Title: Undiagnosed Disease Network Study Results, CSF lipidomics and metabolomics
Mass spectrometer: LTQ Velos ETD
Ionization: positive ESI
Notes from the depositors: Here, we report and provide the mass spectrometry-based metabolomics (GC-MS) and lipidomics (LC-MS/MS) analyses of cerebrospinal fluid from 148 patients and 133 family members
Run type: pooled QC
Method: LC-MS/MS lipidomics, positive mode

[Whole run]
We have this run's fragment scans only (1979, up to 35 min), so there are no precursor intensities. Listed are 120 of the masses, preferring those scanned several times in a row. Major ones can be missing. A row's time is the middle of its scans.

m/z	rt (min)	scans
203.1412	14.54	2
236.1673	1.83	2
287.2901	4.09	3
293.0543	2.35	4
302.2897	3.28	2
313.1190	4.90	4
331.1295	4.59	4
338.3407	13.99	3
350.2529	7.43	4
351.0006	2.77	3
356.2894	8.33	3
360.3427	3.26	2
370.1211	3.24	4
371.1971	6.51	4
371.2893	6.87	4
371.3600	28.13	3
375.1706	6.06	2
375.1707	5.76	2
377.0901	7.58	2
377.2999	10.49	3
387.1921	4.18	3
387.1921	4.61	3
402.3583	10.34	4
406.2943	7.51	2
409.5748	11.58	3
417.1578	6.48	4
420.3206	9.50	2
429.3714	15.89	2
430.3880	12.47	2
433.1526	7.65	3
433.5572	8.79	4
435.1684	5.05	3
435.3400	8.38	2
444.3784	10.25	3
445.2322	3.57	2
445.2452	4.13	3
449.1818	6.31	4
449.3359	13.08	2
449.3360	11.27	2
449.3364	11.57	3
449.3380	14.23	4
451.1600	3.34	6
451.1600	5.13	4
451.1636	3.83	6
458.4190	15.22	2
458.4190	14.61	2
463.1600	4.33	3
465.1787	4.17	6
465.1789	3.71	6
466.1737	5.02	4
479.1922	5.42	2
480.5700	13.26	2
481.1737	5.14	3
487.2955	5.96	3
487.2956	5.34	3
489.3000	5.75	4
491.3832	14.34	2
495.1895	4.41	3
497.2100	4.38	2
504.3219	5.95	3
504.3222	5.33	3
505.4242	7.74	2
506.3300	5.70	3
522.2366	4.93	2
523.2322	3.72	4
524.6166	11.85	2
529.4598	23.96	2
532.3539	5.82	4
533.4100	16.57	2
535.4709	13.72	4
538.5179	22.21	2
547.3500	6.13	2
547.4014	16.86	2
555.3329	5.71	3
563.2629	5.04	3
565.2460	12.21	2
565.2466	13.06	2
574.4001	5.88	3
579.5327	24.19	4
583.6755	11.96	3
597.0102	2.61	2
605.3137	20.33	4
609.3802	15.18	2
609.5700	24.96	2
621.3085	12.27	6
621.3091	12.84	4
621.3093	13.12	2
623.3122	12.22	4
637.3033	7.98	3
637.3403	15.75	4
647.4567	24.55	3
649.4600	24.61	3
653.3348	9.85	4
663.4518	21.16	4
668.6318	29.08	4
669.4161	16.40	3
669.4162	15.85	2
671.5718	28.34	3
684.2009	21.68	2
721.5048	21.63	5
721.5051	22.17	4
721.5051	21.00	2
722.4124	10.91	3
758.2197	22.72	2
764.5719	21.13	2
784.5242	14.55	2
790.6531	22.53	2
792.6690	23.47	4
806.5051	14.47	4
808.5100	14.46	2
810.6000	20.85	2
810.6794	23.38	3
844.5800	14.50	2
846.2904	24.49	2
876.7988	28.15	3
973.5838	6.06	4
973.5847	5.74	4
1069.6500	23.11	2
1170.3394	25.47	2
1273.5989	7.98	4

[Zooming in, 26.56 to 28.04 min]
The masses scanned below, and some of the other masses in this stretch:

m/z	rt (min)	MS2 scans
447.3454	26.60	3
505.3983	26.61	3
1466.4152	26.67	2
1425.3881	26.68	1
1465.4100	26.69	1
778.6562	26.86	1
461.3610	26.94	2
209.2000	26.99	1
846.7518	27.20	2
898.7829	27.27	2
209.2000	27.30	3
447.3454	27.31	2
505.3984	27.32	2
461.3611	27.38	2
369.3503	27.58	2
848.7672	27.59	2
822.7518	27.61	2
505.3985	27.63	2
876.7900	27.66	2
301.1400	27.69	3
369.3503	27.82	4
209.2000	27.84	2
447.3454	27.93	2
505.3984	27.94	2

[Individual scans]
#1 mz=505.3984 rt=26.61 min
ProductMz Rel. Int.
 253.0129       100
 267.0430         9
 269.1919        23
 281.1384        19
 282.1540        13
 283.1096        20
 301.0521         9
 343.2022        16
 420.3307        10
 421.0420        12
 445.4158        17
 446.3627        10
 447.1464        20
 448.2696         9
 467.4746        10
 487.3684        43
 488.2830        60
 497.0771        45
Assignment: Tentative composition C30H53N2O4+. This scan alone may not settle the call.

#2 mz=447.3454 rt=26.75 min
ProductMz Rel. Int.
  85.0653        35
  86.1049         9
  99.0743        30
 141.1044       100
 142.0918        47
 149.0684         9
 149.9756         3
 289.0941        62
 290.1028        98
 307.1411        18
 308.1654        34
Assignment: Tentative composition C28H47O4+. Some main peaks are unassigned, so the spectrum may be mixed.

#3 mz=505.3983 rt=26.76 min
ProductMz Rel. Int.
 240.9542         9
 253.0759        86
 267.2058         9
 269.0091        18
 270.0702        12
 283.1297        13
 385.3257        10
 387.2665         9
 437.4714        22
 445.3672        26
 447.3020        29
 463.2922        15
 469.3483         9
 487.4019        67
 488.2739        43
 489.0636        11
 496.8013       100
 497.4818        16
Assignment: Tentative composition C30H53N2O4+. This scan alone may not settle the call.

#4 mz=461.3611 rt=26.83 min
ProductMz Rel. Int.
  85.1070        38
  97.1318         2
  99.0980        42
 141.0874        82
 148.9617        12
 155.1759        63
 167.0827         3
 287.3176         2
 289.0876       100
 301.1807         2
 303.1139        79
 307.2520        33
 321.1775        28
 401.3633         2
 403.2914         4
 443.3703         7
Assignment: Tentative composition C29H49O4+. This scan alone may not settle the call. Some main peaks are unassigned, so the spectrum may be mixed.

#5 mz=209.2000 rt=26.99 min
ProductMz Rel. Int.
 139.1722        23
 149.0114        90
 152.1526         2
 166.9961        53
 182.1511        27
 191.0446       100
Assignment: Tentative composition C13H25N2+. This scan alone may not settle the call. Some main peaks are unassigned, so the spectrum may be mixed.

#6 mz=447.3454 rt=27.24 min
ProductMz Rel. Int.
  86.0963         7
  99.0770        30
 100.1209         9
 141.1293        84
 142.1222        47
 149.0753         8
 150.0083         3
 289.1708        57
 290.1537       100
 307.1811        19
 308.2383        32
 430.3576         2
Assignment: Tentative composition C28H47O4+. This scan alone may not settle the call. Some main peaks are unassigned, so the spectrum may be mixed.

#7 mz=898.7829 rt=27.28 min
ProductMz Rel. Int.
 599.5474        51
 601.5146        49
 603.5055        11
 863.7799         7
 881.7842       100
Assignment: Tentative composition C57H104NO6+. Confidence 0.74.
Fragment ions: 881.7842 C57H103NO5+•

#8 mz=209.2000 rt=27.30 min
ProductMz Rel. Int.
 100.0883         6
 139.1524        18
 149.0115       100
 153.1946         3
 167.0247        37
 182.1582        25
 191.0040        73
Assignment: Tentative composition C13H25N2+. This scan alone may not settle the call. Some main peaks are unassigned, so the spectrum may be mixed.

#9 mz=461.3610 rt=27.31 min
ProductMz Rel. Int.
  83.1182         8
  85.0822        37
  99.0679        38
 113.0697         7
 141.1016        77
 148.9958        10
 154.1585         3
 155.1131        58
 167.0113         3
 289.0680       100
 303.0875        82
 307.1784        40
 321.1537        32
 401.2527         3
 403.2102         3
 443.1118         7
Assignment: Tentative composition C29H49O4+. This ion alone may not settle the call. Some main peaks are unassigned, so the spectrum may be mixed.

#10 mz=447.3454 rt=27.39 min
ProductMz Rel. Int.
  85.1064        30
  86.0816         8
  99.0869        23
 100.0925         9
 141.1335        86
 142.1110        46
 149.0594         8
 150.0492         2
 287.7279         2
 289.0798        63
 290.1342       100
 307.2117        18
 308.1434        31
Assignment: Tentative composition C28H47O4+. This scan alone may not settle the call. Some main peaks are unassigned, so the spectrum may be mixed.

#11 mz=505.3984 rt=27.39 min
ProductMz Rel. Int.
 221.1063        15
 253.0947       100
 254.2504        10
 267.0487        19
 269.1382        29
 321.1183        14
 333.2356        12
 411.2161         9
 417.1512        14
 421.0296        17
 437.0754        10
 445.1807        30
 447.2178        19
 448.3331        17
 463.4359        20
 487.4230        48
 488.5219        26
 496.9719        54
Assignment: Tentative composition C30H53N2O4+. This scan alone may not settle the call.

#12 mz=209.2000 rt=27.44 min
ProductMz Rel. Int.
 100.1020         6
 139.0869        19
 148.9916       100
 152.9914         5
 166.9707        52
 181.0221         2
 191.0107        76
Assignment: Tentative composition C13H25N2+. This scan alone may not settle the call. Some main peaks are unassigned, so the spectrum may be mixed.

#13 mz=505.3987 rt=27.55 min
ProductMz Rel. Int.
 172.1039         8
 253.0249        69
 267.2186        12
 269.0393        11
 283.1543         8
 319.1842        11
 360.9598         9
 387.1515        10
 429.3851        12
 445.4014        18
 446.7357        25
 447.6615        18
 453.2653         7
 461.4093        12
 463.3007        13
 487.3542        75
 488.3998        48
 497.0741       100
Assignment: Tentative composition C30H53N2O4+. This scan alone may not settle the call.

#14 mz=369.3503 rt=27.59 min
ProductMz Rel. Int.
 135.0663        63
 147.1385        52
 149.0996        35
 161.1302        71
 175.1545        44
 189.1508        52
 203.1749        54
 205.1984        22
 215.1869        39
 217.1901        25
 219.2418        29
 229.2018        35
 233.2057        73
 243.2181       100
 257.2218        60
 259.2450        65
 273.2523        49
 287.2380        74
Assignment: Composition C27H45+; not identified further. This scan alone may not settle the call. Some main peaks are unassigned, so the spectrum may be mixed.

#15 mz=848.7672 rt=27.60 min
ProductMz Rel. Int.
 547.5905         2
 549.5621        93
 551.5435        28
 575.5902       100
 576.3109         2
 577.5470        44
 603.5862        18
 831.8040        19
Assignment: Tentative composition C53H102NO6+. This scan alone may not settle the call.

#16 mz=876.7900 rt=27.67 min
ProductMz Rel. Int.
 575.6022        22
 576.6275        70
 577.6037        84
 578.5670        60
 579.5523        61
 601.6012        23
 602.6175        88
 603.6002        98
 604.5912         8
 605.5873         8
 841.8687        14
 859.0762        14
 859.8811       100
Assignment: Composition C55H104NO6+; not identified further. The selected precursor is its M+2 isotope peak.

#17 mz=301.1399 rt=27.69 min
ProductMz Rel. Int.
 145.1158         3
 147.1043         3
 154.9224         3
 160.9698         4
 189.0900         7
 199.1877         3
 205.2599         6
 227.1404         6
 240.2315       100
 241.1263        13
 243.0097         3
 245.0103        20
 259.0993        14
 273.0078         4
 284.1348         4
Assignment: Tentative composition C16H22NaO4+. This scan alone may not settle the call.

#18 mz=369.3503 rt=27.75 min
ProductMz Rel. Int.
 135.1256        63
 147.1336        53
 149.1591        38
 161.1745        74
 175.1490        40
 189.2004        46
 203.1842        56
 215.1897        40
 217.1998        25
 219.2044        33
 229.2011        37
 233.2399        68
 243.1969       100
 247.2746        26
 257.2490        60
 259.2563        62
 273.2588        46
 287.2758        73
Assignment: Tentative composition C27H45+. This scan alone may not settle the call. Some main peaks are unassigned, so the spectrum may be mixed.

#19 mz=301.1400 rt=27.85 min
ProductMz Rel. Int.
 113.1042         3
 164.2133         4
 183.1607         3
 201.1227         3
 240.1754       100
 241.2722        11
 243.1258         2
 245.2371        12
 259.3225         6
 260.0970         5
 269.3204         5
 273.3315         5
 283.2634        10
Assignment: Tentative composition C16H22NaO4+. This scan alone may not settle the call.

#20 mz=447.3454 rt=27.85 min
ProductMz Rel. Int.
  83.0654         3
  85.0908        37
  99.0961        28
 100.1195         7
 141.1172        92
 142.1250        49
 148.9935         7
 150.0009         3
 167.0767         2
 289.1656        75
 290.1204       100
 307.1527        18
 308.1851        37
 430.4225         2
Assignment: Tentative composition C28H47O4+. This scan alone may not settle the call. Some main peaks are unassigned, so the spectrum may be mixed.

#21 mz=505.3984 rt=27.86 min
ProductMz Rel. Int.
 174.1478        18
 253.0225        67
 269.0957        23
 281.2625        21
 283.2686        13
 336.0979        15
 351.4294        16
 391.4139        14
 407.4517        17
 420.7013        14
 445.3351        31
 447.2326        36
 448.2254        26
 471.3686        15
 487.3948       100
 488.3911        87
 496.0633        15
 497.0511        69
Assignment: Tentative composition C30H53N2O4+.

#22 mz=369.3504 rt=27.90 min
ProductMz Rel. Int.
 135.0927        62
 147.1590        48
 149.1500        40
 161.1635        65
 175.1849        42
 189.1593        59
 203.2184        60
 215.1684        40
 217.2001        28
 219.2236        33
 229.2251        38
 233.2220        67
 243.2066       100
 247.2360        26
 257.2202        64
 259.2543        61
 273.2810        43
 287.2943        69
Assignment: Tentative composition C27H45+. This scan alone may not settle the call. Some main peaks are unassigned, so the spectrum may be mixed.

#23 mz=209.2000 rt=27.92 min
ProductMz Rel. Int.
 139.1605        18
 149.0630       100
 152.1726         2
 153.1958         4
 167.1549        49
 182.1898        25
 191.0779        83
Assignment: Tentative composition C13H25N2+. This scan alone may not settle the call. Some main peaks are unassigned, so the spectrum may be mixed.

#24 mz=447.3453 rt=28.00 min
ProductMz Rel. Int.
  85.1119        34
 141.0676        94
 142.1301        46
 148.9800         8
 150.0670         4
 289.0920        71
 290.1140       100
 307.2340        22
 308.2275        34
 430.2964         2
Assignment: Tentative composition C28H47O4+. This scan alone may not settle the call. Some main peaks are unassigned, so the spectrum may be mixed.

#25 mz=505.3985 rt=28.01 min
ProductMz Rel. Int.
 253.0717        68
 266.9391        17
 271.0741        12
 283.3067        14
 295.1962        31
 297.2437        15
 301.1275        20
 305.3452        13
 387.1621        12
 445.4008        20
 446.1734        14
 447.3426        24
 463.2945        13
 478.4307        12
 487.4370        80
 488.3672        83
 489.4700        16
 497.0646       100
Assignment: Tentative composition C30H53N2O4+.

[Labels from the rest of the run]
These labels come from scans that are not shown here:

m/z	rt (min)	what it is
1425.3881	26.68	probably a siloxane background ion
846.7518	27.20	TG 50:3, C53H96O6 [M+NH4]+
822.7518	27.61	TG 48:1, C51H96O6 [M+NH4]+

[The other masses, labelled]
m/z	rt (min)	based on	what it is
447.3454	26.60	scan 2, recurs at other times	tentatively C28H47O4+ (the spectrum may be mixed) (perhaps background, or a peak's tail)
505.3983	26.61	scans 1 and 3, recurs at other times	tentatively C30H53N2O4+ (perhaps background, or a peak's tail)
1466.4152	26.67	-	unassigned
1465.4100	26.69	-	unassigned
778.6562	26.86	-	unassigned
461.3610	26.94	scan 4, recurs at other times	tentatively C29H49O4+ (the spectrum may be mixed) (perhaps background, or a peak's tail)
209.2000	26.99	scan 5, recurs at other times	tentatively C13H25N2+ (the spectrum may be mixed) (perhaps background, or a peak's tail)
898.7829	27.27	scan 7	tentatively C57H104NO6+
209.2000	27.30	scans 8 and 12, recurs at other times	tentatively C13H25N2+ (the spectrum may be mixed) (perhaps background, or a peak's tail)
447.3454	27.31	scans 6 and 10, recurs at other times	tentatively C28H47O4+ (the spectrum may be mixed) (perhaps background, or a peak's tail)
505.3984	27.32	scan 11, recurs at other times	tentatively C30H53N2O4+ (perhaps background, or a peak's tail)
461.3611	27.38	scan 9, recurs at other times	tentatively C29H49O4+ (the spectrum may be mixed) (perhaps background, or a peak's tail)
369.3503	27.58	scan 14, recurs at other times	probably C27H45+ (the spectrum may be mixed) (perhaps background, or a peak's tail)
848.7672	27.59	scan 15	tentatively C53H102NO6+
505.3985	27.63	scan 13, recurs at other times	tentatively C30H53N2O4+ (perhaps background, or a peak's tail)
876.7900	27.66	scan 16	perhaps an isotope peak of C55H104NO6+
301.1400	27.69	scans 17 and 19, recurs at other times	tentatively C16H22NaO4+ (perhaps background, or a peak's tail)
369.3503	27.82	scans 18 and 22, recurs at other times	tentatively C27H45+ (the spectrum may be mixed) (perhaps background, or a peak's tail)
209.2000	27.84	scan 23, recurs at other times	tentatively C13H25N2+ (the spectrum may be mixed) (perhaps background, or a peak's tail)
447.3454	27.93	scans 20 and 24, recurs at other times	tentatively C28H47O4+ (the spectrum may be mixed) (perhaps background, or a peak's tail)
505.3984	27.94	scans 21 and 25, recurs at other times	tentatively C30H53N2O4+ (perhaps background, or a peak's tail)